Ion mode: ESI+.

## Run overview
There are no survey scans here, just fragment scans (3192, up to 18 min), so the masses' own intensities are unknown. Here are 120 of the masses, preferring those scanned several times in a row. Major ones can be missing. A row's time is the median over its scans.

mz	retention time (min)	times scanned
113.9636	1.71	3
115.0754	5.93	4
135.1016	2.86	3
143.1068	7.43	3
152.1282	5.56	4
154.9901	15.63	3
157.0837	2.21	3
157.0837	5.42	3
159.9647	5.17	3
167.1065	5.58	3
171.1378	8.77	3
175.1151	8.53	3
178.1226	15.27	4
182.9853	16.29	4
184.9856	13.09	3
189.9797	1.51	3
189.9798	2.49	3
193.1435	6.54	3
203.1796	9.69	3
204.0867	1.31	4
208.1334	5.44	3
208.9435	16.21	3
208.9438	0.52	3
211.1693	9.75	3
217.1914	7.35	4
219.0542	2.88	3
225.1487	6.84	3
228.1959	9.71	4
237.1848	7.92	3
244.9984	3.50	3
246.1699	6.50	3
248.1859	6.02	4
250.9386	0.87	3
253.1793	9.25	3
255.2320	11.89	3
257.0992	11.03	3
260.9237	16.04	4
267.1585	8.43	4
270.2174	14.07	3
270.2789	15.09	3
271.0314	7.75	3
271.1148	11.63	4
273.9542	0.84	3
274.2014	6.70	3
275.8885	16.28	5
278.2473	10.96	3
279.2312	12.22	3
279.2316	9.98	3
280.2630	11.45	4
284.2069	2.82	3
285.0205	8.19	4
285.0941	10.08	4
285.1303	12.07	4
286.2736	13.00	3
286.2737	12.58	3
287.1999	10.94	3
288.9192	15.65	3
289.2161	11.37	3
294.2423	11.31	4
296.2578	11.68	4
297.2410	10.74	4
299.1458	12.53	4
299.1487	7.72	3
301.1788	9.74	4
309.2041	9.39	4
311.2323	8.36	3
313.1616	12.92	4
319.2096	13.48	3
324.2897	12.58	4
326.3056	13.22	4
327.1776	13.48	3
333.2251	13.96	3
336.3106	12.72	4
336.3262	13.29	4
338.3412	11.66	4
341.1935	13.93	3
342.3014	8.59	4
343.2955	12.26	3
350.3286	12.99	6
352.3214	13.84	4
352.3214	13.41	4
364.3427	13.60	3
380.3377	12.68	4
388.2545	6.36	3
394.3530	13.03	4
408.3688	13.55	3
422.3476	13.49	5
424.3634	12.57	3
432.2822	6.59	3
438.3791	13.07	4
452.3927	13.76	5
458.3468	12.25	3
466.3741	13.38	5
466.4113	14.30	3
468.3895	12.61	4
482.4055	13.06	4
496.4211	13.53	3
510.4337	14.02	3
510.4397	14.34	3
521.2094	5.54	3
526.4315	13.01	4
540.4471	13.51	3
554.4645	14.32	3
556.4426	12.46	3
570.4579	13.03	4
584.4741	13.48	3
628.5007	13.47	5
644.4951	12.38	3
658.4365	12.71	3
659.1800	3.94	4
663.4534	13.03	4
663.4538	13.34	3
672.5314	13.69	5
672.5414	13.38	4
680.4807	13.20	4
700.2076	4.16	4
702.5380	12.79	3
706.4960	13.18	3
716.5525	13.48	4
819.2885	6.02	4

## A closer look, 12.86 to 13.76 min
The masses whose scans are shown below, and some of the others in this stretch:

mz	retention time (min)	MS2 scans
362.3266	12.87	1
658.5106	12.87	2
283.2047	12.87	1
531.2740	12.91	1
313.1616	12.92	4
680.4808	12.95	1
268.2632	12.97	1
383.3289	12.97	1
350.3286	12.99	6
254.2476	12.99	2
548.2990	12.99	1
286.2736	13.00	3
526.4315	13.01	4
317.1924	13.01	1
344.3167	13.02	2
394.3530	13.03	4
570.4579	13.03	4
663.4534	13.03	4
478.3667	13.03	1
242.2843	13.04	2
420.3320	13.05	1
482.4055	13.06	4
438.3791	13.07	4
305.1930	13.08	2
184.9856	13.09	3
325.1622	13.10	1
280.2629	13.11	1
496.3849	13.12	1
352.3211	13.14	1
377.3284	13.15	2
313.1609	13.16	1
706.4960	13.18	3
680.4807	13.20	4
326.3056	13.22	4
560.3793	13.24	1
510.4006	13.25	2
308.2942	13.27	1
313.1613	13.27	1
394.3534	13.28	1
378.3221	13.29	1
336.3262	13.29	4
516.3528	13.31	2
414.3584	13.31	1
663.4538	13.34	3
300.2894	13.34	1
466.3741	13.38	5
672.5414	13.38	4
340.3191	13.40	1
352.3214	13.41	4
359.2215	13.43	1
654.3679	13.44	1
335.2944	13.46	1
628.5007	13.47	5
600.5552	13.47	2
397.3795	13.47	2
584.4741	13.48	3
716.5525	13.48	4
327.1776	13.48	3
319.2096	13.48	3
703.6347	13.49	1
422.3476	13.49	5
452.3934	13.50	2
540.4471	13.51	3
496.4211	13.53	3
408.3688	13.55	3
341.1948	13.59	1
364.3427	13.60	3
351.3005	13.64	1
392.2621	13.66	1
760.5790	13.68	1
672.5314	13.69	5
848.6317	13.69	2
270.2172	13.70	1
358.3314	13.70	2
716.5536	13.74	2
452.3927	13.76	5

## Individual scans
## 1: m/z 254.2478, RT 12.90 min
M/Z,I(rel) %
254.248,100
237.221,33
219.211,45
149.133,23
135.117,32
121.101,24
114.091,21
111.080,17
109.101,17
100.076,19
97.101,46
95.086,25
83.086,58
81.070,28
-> Ion C16H32NO+, likely [M+H]+ of C16H31NO; structure open. Class: Fatty Acyls.
Assigned peaks: 81.070 C6H9+ loss of C10H23NO; 83.086 C6H11+ loss of C10H21NO; 95.086 C7H11+ loss of C9H21NO; 97.101 C7H13+ loss of C9H19NO; 100.076 C5H10NO+ loss of C11H22; 109.101 C8H13+ loss of C8H19NO; 111.080 C7H11O+ loss of C9H21N; 114.091 C6H12NO+ loss of C10H20; 121.101 C9H13+; 135.117 C10H15+; 219.211 C16H27+ loss of H2O + NH3; 237.221 C16H29O+ loss of NH3; 254.248 C16H32NO+ precursor

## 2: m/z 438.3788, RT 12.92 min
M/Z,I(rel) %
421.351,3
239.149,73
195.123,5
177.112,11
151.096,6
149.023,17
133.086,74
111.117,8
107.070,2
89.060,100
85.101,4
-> Ion C23H52NO6+, likely [M+NH4]+ of C23H48O6; structure open. Class: Organooxygen compounds.
Ranked candidates for C23H48O6 [M+NH4]+: 2-[2-[2-[2-(2-tridecoxyethoxy)ethoxy]ethoxy]ethoxy]ethanol, CCCCCCCCCCCCCOCCOCCOCCOCCOCCO, p=13%; CCCCCCCCCCCC(C)OCCOCCOCCOCCOCCO (in silico), p=8%; CCCCCCCC(CCCCC)OCCOCCOCCOCCOCCO, p=3%; something else, p=76%
Assigned peaks: 111.117 C8H15+; 151.096 C6H15O4+; 195.123 C8H19O5+; 239.149 C10H23O6+ loss of C13H29N

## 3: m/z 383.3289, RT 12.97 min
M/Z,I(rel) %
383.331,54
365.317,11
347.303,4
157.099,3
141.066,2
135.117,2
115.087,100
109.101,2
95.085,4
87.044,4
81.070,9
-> Losses from the precursor: H2O to 365.317. Formula candidates: C22H43N2O3+, score 0.72. Top candidate: [M+H]+ of C22H42N2O3. Under C22H43N2O3+: fragments: 365.317 C22H41N2O2+, 115.087 C5H11N2O+, 95.085 C7H11+, 87.044 C4H7O2+, 81.070 C6H9+. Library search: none.

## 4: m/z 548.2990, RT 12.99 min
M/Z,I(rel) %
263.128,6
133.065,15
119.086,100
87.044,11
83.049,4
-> Formula candidates: C26H47NO9P+, score 0.63; C33H42NO6+, score 0.22. Top candidate: [M+H]+ of C26H46NO9P. Under C26H47NO9P+: assigned ions: 263.128 C15H19O4+, 133.065 C9H9O+, 119.086 C9H11+, 87.044 C4H7O2+. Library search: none.

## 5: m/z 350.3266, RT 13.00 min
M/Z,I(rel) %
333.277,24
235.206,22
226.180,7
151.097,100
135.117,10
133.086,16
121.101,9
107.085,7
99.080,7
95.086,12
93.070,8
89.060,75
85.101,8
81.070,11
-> [M+NH4]+ of C19H40O4; a weak lead is 2-[2-(2-tridecoxyethoxy)ethoxy]ethanol, CCCCCCCCCCCCCOCCOCCOCCO or something close to it.
Ranked candidates for C19H40O4 [M+NH4]+: 2-[2-(2-tridecoxyethoxy)ethoxy]ethanol, CCCCCCCCCCCCCOCCOCCOCCO, p=32%; 2-[2-(2-tridecan-2-yloxyethoxy)ethoxy]ethanol, CCCCCCCCCCCC(C)OCCOCCOCCO, p=5%; something else, p=63%
Assigned peaks: 81.070 C6H9+; 85.101 C6H13+; 93.070 C7H9+; 95.086 C7H11+; 99.080 C6H11O+; 107.085 C8H11+; 121.101 C9H13+; 135.117 C10H15+; 151.097 C6H15O4+ loss of C13H29N

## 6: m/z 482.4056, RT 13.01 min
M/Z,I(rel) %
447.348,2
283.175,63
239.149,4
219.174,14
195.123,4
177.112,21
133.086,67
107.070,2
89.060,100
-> Ion C25H56NO7+, likely [M+NH4]+ of C25H52O7; structure open. Class: Organooxygen compounds.
Ranked candidates for C25H52O7 [M+NH4]+: CCCCCCCCCCCCCOCCOCCOCCOCCOCCOCCO, p=27%; CCCCCCCCCCCC(C)OCCOCCOCCOCCOCCOCCO (in silico), p=8%; something else, p=65%
Assigned peaks: 195.123 C8H19O5+; 219.174 C15H23O+; 239.149 C10H23O6+; 283.175 C12H27O7+ loss of C13H29N

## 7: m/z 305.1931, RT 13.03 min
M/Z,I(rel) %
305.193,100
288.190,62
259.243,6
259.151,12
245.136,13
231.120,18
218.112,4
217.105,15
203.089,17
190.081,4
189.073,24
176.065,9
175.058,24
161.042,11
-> Losses from the precursor: C2H6O to 259.151. Formula candidates: C19H29OS+, score 0.76. Under C19H29OS+: assigned product ions: 259.151 C17H23S+, 245.136 C16H21S+, 231.120 C15H19S+, 217.105 C14H17S+, 203.089 C13H15S+, 189.073 C12H13S+, 175.058 C11H11S+, 161.042 C10H9S+. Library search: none.

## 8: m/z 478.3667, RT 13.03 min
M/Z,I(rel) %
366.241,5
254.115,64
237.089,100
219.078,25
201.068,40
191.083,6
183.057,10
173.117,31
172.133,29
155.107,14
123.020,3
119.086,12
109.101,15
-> Fragments with one fitting formula: 119.086 C9H11+, 109.101 C8H13+. Formula candidates: C25H53NO5P+, score 0.11. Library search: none.

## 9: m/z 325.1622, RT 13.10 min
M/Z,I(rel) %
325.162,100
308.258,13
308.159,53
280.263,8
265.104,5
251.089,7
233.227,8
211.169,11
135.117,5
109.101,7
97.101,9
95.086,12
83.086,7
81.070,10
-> Ion formula probably C15H26NaO6+.
Assigned peaks: 81.070 C6H9+; 83.086 C6H11+; 95.086 C7H11+; 97.101 C7H13+; 109.101 C8H13+; 135.117 C10H15+ loss of C5H11NaO6; 211.169 C13H23O2+ loss of C2H3NaO4; 251.089 C11H16NaO5+ loss of C4H10O; 265.104 C12H18NaO5+ loss of C3H8O; 325.162 C15H26NaO6+ precursor

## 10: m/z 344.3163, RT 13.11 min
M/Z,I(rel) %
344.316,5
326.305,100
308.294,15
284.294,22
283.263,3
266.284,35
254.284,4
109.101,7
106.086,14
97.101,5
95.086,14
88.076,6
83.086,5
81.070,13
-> Likely the lipid Cer 20:0;O2 (C20H41NO3, [M+H]+).
Assigned peaks: 81.070 C6H9+; 83.086 C6H11+; 88.076 C4H10NO+; 95.086 C7H11+; 97.101 C7H13+; 106.086 C4H12NO2+; 109.101 C8H13+; 266.284 C18H36N+ loss of C2H6O3; 284.294 C18H38NO+ loss of C2H4O2; 308.294 C20H38NO+ loss of 2 H2O; 326.305 C20H40NO2+ loss of H2O; 344.316 C20H42NO3+ precursor

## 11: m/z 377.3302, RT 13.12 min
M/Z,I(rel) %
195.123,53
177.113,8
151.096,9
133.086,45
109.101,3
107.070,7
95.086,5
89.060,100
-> Fragments with one fitting formula: 107.070 C4H11O3+, 89.060 C4H9O2+. Commonly read as 89.060 (polyethylene glycol unit), though other structures fit. No confident formula. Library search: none.

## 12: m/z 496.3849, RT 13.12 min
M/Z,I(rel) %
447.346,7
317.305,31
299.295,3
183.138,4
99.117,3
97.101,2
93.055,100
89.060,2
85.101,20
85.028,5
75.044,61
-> Ion formula probably C25H54NO8+. A better scan would help confirm this.
Ranked candidates for C25H50O8 [M+NH4]+: CCCCCCCCCCCCOCCOCCOCCOCCOCCOCCOC=O (in silico), p=10%; something else, p=90%
Assigned peaks: 75.044 C3H7O2+; 85.028 C4H5O2+; 85.101 C6H13+; 93.055 C3H9O3+; 183.138 C11H19O2+; 317.305 C19H41O3+ loss of C6H13NO5

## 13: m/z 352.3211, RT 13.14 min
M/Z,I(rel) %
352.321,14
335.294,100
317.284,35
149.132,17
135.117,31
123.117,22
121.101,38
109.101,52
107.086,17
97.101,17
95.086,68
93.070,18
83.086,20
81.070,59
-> Ion C22H42NO2+, likely [M+NH4]+ of C22H38O2; structure open.
Assigned peaks: 81.070 C6H9+; 83.086 C6H11+; 93.070 C7H9+; 95.086 C7H11+; 97.101 C7H13+; 107.086 C8H11+; 109.101 C8H13+; 121.101 C9H13+; 123.117 C9H15+; 135.117 C10H15+; 149.132 C11H17+; 317.284 C22H37O+ loss of H2O + NH3; 335.294 C22H39O2+ loss of NH3; 352.321 C22H42NO2+ precursor

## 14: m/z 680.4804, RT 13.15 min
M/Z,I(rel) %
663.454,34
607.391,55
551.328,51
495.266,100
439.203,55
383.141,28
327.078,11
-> [M+NH4]+ of C42H63O4P, probably Tris(2,4-di-tert-butylphenyl)phosphate, CC(C)(C)c1ccc(OP(=O)(Oc2ccc(C(C)(C)C)cc2C(C)(C)C)Oc2ccc(C(C)(C)C)cc2C(C)(C)C)c(C(C)(C)C)c1. Class: Organic phosphoric acids and derivatives.
Ranked candidates for C42H63O4P [M+NH4]+: Tris(2,4-di-tert-butylphenyl)phosphate, CC(C)(C)c1ccc(OP(=O)(Oc2ccc(C(C)(C)C)cc2C(C)(C)C)Oc2ccc(C(C)(C)C)cc2C(C)(C)C)c(C(C)(C)C)c1, p=84%; something else, p=16%
Assigned peaks: 327.078 C18H16O4P+; 383.141 C22H24O4P+; 439.203 C26H32O4P+; 495.266 C30H40O4P+ loss of C12H27N; 551.328 C34H48O4P+ loss of C8H19N; 607.391 C38H56O4P+ loss of C4H11N; 663.454 C42H64O4P+ loss of NH3

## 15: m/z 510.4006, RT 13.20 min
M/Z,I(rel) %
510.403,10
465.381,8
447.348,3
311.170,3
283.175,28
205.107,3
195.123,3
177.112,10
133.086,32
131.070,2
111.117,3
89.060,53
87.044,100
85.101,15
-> Ion formula probably C26H56NO8+.
Assigned peaks: 85.101 C6H13+; 87.044 C4H7O2+; 89.060 C4H9O2+; 133.086 C6H13O3+; 177.112 C8H17O4+; 283.175 C12H27O7+; 465.381 C25H53O7+ loss of CH3NO; 510.403 C26H56NO8+ precursor

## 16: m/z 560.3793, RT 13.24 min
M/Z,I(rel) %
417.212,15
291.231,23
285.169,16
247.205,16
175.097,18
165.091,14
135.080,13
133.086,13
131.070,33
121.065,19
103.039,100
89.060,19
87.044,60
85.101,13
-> [M+NH4]+ of C29H50O9; a weak lead is CCCCCCCCCc1ccc(OCCOCCOCCOCCOCCOCCOCC(=O)O)cc1 or something close to it.
Ranked candidates for C29H50O9 [M+NH4]+: CCCCCCCCCc1ccc(OCCOCCOCCOCCOCCOCCOCC(=O)O)cc1, p=36%; CCC(C)CCC(CC)c1ccc(OCCOCCOCCOCCOCCOCCOCC(=O)O)cc1, p=8%; something else, p=56%
Assigned peaks: 85.101 C6H13+; 87.044 C4H7O2+; 89.060 C4H9O2+; 103.039 C4H7O3+; 121.065 C8H9O+; 131.070 C6H11O3+; 133.086 C6H13O3+; 135.080 C9H11O+; 165.091 C10H13O2+; 175.097 C8H15O4+; 247.205 C17H27O+; 285.169 C15H25O5+; 291.231 C19H31O2+; 417.212 C20H33O9+ loss of C9H21N

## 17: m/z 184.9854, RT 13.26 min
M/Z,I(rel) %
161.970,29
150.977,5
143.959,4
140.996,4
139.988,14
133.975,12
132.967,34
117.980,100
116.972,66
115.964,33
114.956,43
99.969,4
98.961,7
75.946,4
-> Likely inorganic or metal-containing ion.

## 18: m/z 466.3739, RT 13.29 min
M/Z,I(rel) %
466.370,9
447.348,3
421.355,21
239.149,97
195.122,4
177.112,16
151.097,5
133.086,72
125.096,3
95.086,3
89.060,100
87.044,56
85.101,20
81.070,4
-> Ion C24H52NO7+, likely [M+NH4]+ of C24H48O7; structure open. Class: Carboxylic acids and derivatives.
Assigned peaks: 85.101 C6H13+; 87.044 C4H7O2+; 151.097 C6H15O4+; 239.149 C10H23O6+; 466.370 C24H52NO7+ precursor

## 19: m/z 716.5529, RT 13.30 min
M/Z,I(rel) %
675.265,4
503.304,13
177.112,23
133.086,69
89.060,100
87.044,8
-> Ion C36H78NO12+, likely [M+NH4]+ of C36H74O12; structure open. Class: Organooxygen compounds.
Ranked candidates for C36H74O12 [M+NH4]+: CCCCCCCCCCCCCCOCCOCCOCCOCCOCCOCCOCCOCCOCCOCCOCCO, p=46%; something else, p=54%
Assigned peaks: 87.044 C4H7O2+; 89.060 C4H9O2+; 133.086 C6H13O3+; 177.112 C8H17O4+; 503.304 C22H47O12+

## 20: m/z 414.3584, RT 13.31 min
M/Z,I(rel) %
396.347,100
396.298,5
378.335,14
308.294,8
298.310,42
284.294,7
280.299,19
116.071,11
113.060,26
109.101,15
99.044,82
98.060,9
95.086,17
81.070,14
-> The ion is C24H48NO4+.
Assigned peaks: 81.070 C6H9+; 95.086 C7H11+; 98.060 C5H8NO+; 99.044 C5H7O2+; 109.101 C8H13+; 113.060 C6H9O2+; 116.071 C5H10NO2+; 280.299 C19H38N+ loss of C5H10O4; 284.294 C18H38NO+ loss of C6H10O3; 298.310 C19H40NO+ loss of C5H8O3; 308.294 C20H38NO+ loss of C4H10O3; 378.335 C24H44NO2+ loss of 2 H2O; 396.347 C24H46NO3+ loss of H2O

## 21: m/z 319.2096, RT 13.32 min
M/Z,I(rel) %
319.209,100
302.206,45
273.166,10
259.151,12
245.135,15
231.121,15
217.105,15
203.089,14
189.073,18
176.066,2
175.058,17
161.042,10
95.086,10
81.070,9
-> Formula candidates: C20H31OS+, score 0.77. Under C20H31OS+: assigned product ions: 273.166 C18H25S+, 259.151 C17H23S+, 245.135 C16H21S+, 231.121 C15H19S+, 217.105 C14H17S+, 203.089 C13H15S+, 189.073 C12H13S+, 175.058 C11H11S+, 161.042 C10H9S+, 95.086 C7H11+, 81.070 C6H9+. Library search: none.

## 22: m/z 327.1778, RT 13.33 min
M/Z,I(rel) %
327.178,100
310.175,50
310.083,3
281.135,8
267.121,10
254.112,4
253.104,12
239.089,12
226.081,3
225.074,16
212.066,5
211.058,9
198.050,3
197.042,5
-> Ion formula probably C21H27OS+.
Assigned peaks: 197.042 C13H9S+ loss of C8H18O; 211.058 C14H11S+ loss of C7H16O; 225.074 C15H13S+ loss of C6H14O; 239.089 C16H15S+ loss of C5H12O; 253.104 C17H17S+ loss of C4H10O; 267.121 C18H19S+ loss of C3H8O; 281.135 C19H21S+ loss of C2H6O; 310.175 C21H26S+•; 327.178 C21H27OS+ precursor

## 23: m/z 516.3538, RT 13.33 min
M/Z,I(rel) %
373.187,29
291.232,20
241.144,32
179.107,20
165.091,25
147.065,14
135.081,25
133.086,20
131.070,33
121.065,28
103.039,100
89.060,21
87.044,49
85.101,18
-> [M+NH4]+ of C27H46O8; a weak lead is CCCCCCCCCc1ccc(OCCOCCOCCOCCOCCOCC(=O)O)cc1 or something close to it.
Ranked candidates for C27H46O8 [M+NH4]+: CCCCCCCCCc1ccc(OCCOCCOCCOCCOCCOCC(=O)O)cc1, p=42%; CCC(C)CCC(CC)c1ccc(OCCOCCOCCOCCOCCOCC(=O)O)cc1, p=8%; something else, p=50%
Assigned peaks: 85.101 C6H13+; 87.044 C4H7O2+; 103.039 C4H7O3+; 121.065 C8H9O+; 131.070 C6H11O3+; 135.081 C9H11O+; 147.065 C6H11O4+; 165.091 C10H13O2+; 179.107 C11H15O2+; 241.144 C13H21O4+; 291.232 C19H31O2+; 373.187 C18H29O8+ loss of C9H21N

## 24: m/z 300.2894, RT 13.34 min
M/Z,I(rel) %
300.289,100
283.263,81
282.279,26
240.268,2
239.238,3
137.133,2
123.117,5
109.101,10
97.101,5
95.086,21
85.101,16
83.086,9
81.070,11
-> The ion is C18H38NO2+. Class: Organonitrogen compounds. Possibly formed in the source.
Assigned peaks: 81.070 C6H9+; 83.086 C6H11+; 85.101 C6H13+; 95.086 C7H11+; 97.101 C7H13+; 109.101 C8H13+; 123.117 C9H15+; 282.279 C18H36NO+ loss of H2O; 283.263 C18H35O2+ loss of NH3; 300.289 C18H38NO2+ precursor

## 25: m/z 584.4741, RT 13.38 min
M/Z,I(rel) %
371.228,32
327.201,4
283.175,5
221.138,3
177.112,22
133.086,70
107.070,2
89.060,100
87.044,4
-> [M+NH4]+ of C30H62O9; a weak lead is CCCCCCCCCCCCCCOCCOCCOCCOCCOCCOCCOCCOCCO or something close to it. Class: Organooxygen compounds.
Assigned peaks: 87.044 C4H7O2+; 89.060 C4H9O2+; 133.086 C6H13O3+; 177.112 C8H17O4+; 283.175 C12H27O7+; 371.228 C16H35O9+

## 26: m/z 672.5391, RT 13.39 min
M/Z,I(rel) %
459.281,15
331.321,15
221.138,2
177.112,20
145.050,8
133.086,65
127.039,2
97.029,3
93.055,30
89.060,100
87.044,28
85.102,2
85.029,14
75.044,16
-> Ion formula probably C38H74NO8+.
Assigned peaks: 75.044 C3H7O2+; 85.029 C4H5O2+; 87.044 C4H7O2+; 93.055 C3H9O3+; 145.050 C6H9O4+; 331.321 C20H43O3+

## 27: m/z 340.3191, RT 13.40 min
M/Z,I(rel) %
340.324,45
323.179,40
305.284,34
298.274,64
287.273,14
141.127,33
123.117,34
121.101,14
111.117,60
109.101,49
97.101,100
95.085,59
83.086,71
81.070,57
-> The ion is C21H42NO2+.
Assigned peaks: 81.070 C6H9+; 83.086 C6H11+; 95.085 C7H11+; 97.101 C7H13+; 109.101 C8H13+; 111.117 C8H15+; 121.101 C9H13+; 123.117 C9H15+; 141.127 C9H17O+ loss of C12H25NO; 287.273 C21H35+ loss of 2 H2O + NH3; 298.274 C18H36NO2+ loss of C3H6; 305.284 C21H37O+ loss of H2O + NH3; 340.324 C21H42NO2+ precursor

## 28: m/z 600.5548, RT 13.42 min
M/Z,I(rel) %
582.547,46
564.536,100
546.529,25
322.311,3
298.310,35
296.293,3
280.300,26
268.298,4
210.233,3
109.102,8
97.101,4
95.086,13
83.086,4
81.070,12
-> Ion C36H74NO5+, likely [M+H]+ of C36H73NO5; structure open. Class: Sphingolipids.
Assigned peaks: 81.070 C6H9+; 95.086 C7H11+; 109.102 C8H13+; 280.300 C19H38N+; 298.310 C19H40NO+; 564.536 C36H70NO3+ loss of 2 H2O; 582.547 C36H72NO4+ loss of H2O

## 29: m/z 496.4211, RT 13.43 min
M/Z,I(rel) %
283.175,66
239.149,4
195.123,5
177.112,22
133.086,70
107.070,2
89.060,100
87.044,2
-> Ion C26H58NO7+, likely [M+NH4]+ of C26H54O7; structure open. Class: Organooxygen compounds.
Assigned peaks: 195.123 C8H19O5+; 239.149 C10H23O6+; 283.175 C12H27O7+

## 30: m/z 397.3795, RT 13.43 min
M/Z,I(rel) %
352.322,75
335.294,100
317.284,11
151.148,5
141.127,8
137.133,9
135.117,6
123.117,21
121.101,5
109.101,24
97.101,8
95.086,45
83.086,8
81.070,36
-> Losses from the precursor: C2H7N to 352.322. Fragments with one fitting formula: 137.133 C10H17+, 135.117 C10H15+, 123.117 C9H15+, 121.101 C9H13+, 109.101 C8H13+, 97.101 C7H13+, 95.086 C7H11+, 83.086 C6H11+, 81.070 C6H9+. Formula candidates: C24H49N2O2+, score 0.15. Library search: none.

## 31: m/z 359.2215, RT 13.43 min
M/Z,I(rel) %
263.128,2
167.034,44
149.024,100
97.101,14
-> The ion is C22H31O4+. Class: Benzene and substituted derivatives.
Assigned peaks: 97.101 C7H13+; 149.024 C8H5O3+; 167.034 C8H7O4+ loss of C14H24

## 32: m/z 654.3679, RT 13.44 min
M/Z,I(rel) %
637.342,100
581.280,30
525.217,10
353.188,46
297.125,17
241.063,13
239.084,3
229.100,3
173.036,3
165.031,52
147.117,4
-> Losses from the precursor: NH3 to 637.342. Formula candidates: C28H57NNaO14+, score 0.29. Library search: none.

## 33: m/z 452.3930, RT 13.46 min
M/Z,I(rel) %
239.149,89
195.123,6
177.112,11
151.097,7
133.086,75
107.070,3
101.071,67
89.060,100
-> [M+NH4]+ of C24H50O6; a weak lead is CCCCCCCCCCCCCCOCCOCCOCCOCCOCCO or something close to it. Class: Organooxygen compounds.
Assigned peaks: 151.097 C6H15O4+; 195.123 C8H19O5+; 239.149 C10H23O6+

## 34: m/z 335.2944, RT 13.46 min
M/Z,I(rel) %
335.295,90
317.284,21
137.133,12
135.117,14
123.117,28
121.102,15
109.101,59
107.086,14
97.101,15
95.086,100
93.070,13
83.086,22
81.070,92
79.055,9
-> The ion is C22H39O2+.
Assigned peaks: 79.055 C6H7+; 81.070 C6H9+; 83.086 C6H11+; 93.070 C7H9+; 95.086 C7H11+; 97.101 C7H13+; 107.086 C8H11+; 109.101 C8H13+; 121.102 C9H13+; 123.117 C9H15+; 135.117 C10H15+; 137.133 C10H17+ loss of C12H22O2; 317.284 C22H37O+ loss of H2O; 335.295 C22H39O2+ precursor

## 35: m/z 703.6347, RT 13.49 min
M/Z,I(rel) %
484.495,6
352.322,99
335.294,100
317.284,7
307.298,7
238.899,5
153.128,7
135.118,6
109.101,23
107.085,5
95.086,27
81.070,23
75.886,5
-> Ion formula probably C44H83N2O4+.
Assigned peaks: 81.070 C6H9+; 95.086 C7H11+; 107.085 C8H11+; 109.101 C8H13+; 135.118 C10H15+; 153.128 C10H17O+; 307.298 C21H39O+; 317.284 C22H37O+; 335.294 C22H39O2+; 352.322 C22H42NO2+

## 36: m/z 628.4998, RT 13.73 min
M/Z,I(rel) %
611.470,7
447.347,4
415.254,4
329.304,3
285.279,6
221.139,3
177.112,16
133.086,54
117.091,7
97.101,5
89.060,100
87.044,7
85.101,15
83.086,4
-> [M+NH4]+ of C32H66O10; a weak lead is CCCCCCCCCCCCCCOCCOCCOCCOCCOCCOCCOCCOCCOCCO or something close to it. Class: Organooxygen compounds.
Assigned peaks: 85.101 C6H13+; 87.044 C4H7O2+; 89.060 C4H9O2+; 97.101 C7H13+; 117.091 C6H13O2+; 133.086 C6H13O3+; 177.112 C8H17O4+; 285.279 C18H37O2+; 611.470 C32H67O10+ loss of NH3

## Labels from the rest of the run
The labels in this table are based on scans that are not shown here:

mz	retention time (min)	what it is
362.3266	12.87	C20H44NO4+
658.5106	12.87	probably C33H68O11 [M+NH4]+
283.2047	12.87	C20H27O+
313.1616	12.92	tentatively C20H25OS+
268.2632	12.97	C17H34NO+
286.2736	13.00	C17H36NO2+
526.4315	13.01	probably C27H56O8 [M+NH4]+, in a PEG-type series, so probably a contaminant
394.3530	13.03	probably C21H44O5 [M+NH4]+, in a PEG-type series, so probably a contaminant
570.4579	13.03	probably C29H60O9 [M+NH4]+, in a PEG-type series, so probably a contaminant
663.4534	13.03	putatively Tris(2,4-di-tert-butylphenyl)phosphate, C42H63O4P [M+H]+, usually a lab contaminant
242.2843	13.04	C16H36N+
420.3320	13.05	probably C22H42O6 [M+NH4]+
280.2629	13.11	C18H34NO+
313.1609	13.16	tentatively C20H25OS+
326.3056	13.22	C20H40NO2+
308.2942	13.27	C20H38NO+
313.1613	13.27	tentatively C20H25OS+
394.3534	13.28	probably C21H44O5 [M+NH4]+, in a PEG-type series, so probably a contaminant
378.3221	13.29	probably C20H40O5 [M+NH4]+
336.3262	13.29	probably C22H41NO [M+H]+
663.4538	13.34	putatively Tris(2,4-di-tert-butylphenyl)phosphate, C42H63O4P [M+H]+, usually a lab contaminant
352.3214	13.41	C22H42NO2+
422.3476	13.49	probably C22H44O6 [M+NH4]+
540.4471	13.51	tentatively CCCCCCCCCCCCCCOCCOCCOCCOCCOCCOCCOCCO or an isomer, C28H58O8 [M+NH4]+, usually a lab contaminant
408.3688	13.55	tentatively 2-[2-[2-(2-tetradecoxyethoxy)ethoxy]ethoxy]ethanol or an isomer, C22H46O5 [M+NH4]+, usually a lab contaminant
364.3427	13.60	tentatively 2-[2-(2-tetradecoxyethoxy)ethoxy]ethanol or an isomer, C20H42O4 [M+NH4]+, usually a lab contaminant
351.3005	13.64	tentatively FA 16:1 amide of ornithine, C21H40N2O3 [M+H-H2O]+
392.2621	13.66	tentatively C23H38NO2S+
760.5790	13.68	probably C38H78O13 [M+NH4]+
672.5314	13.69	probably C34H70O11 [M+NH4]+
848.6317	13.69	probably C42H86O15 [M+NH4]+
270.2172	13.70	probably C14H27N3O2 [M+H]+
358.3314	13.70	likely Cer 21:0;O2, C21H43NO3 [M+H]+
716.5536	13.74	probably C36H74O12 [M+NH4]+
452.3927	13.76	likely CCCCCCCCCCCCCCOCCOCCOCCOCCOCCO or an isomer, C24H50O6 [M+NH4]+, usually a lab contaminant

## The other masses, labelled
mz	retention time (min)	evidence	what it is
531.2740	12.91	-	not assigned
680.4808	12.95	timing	probably [M+NH4]+ of the molecule that gives 663.4534 (putatively Tris(2,4-di-tert-butylphenyl)phosphate), usually a lab contaminant
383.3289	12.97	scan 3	not assigned
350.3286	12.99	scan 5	tentatively 2-[2-(2-tridecoxyethoxy)ethoxy]ethanol or an isomer, C19H40O4 [M+NH4]+, usually a lab contaminant
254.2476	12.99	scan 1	probably C16H31NO [M+H]+
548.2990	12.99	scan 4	not assigned
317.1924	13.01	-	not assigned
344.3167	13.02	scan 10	likely Cer 20:0;O2, C20H41NO3 [M+H]+
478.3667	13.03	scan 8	not assigned
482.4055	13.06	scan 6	probably C25H52O7 [M+NH4]+, in a PEG-type series, so probably a contaminant
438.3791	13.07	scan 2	probably C23H48O6 [M+NH4]+, in a PEG-type series, so probably a contaminant
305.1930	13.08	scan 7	not assigned
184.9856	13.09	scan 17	probably an inorganic or metal-containing ion
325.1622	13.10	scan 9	tentatively C15H26NaO6+
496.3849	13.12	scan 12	tentatively C25H54NO8+
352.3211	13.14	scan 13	probably C22H38O2 [M+NH4]+
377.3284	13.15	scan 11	not assigned
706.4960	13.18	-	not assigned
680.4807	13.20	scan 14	likely Tris(2,4-di-tert-butylphenyl)phosphate, C42H63O4P [M+NH4]+, usually a lab contaminant
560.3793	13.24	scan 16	tentatively CCCCCCCCCc1ccc(OCCOCCOCCOCCOCCOCCOCC(=O)O)cc1 or an isomer, C29H50O9 [M+NH4]+, usually a lab contaminant
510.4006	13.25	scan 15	tentatively C26H56NO8+
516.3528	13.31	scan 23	tentatively CCCCCCCCCc1ccc(OCCOCCOCCOCCOCCOCC(=O)O)cc1 or an isomer, C27H46O8 [M+NH4]+, usually a lab contaminant
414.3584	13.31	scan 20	C24H48NO4+
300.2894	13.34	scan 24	C18H38NO2+
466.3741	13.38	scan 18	probably C24H48O7 [M+NH4]+
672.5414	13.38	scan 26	tentatively C38H74NO8+
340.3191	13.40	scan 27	C21H42NO2+
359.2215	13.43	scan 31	C22H31O4+
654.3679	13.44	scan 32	not assigned
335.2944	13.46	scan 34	C22H39O2+
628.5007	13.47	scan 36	tentatively CCCCCCCCCCCCCCOCCOCCOCCOCCOCCOCCOCCOCCOCCO or an isomer, C32H66O10 [M+NH4]+, usually a lab contaminant
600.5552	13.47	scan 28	probably C36H73NO5 [M+H]+
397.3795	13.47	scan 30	not assigned
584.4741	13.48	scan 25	tentatively CCCCCCCCCCCCCCOCCOCCOCCOCCOCCOCCOCCOCCO or an isomer, C30H62O9 [M+NH4]+, usually a lab contaminant
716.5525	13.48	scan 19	probably C36H74O12 [M+NH4]+
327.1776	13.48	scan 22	tentatively C21H27OS+
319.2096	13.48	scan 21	not assigned
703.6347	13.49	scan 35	tentatively C44H83N2O4+
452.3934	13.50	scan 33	tentatively CCCCCCCCCCCCCCOCCOCCOCCOCCOCCO or an isomer, C24H50O6 [M+NH4]+, usually a lab contaminant
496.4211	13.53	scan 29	probably C26H54O7 [M+NH4]+, in a PEG-type series, so probably a contaminant
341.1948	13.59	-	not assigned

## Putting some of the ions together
- At 13.03 min, 2 masses probably come from one molecule, putatively Tris(2,4-di-tert-butylphenyl)phosphate (C42H63O4P), usually a lab contaminant: 663.4534 [M+H]+ and 680.4808 [M+NH4]+.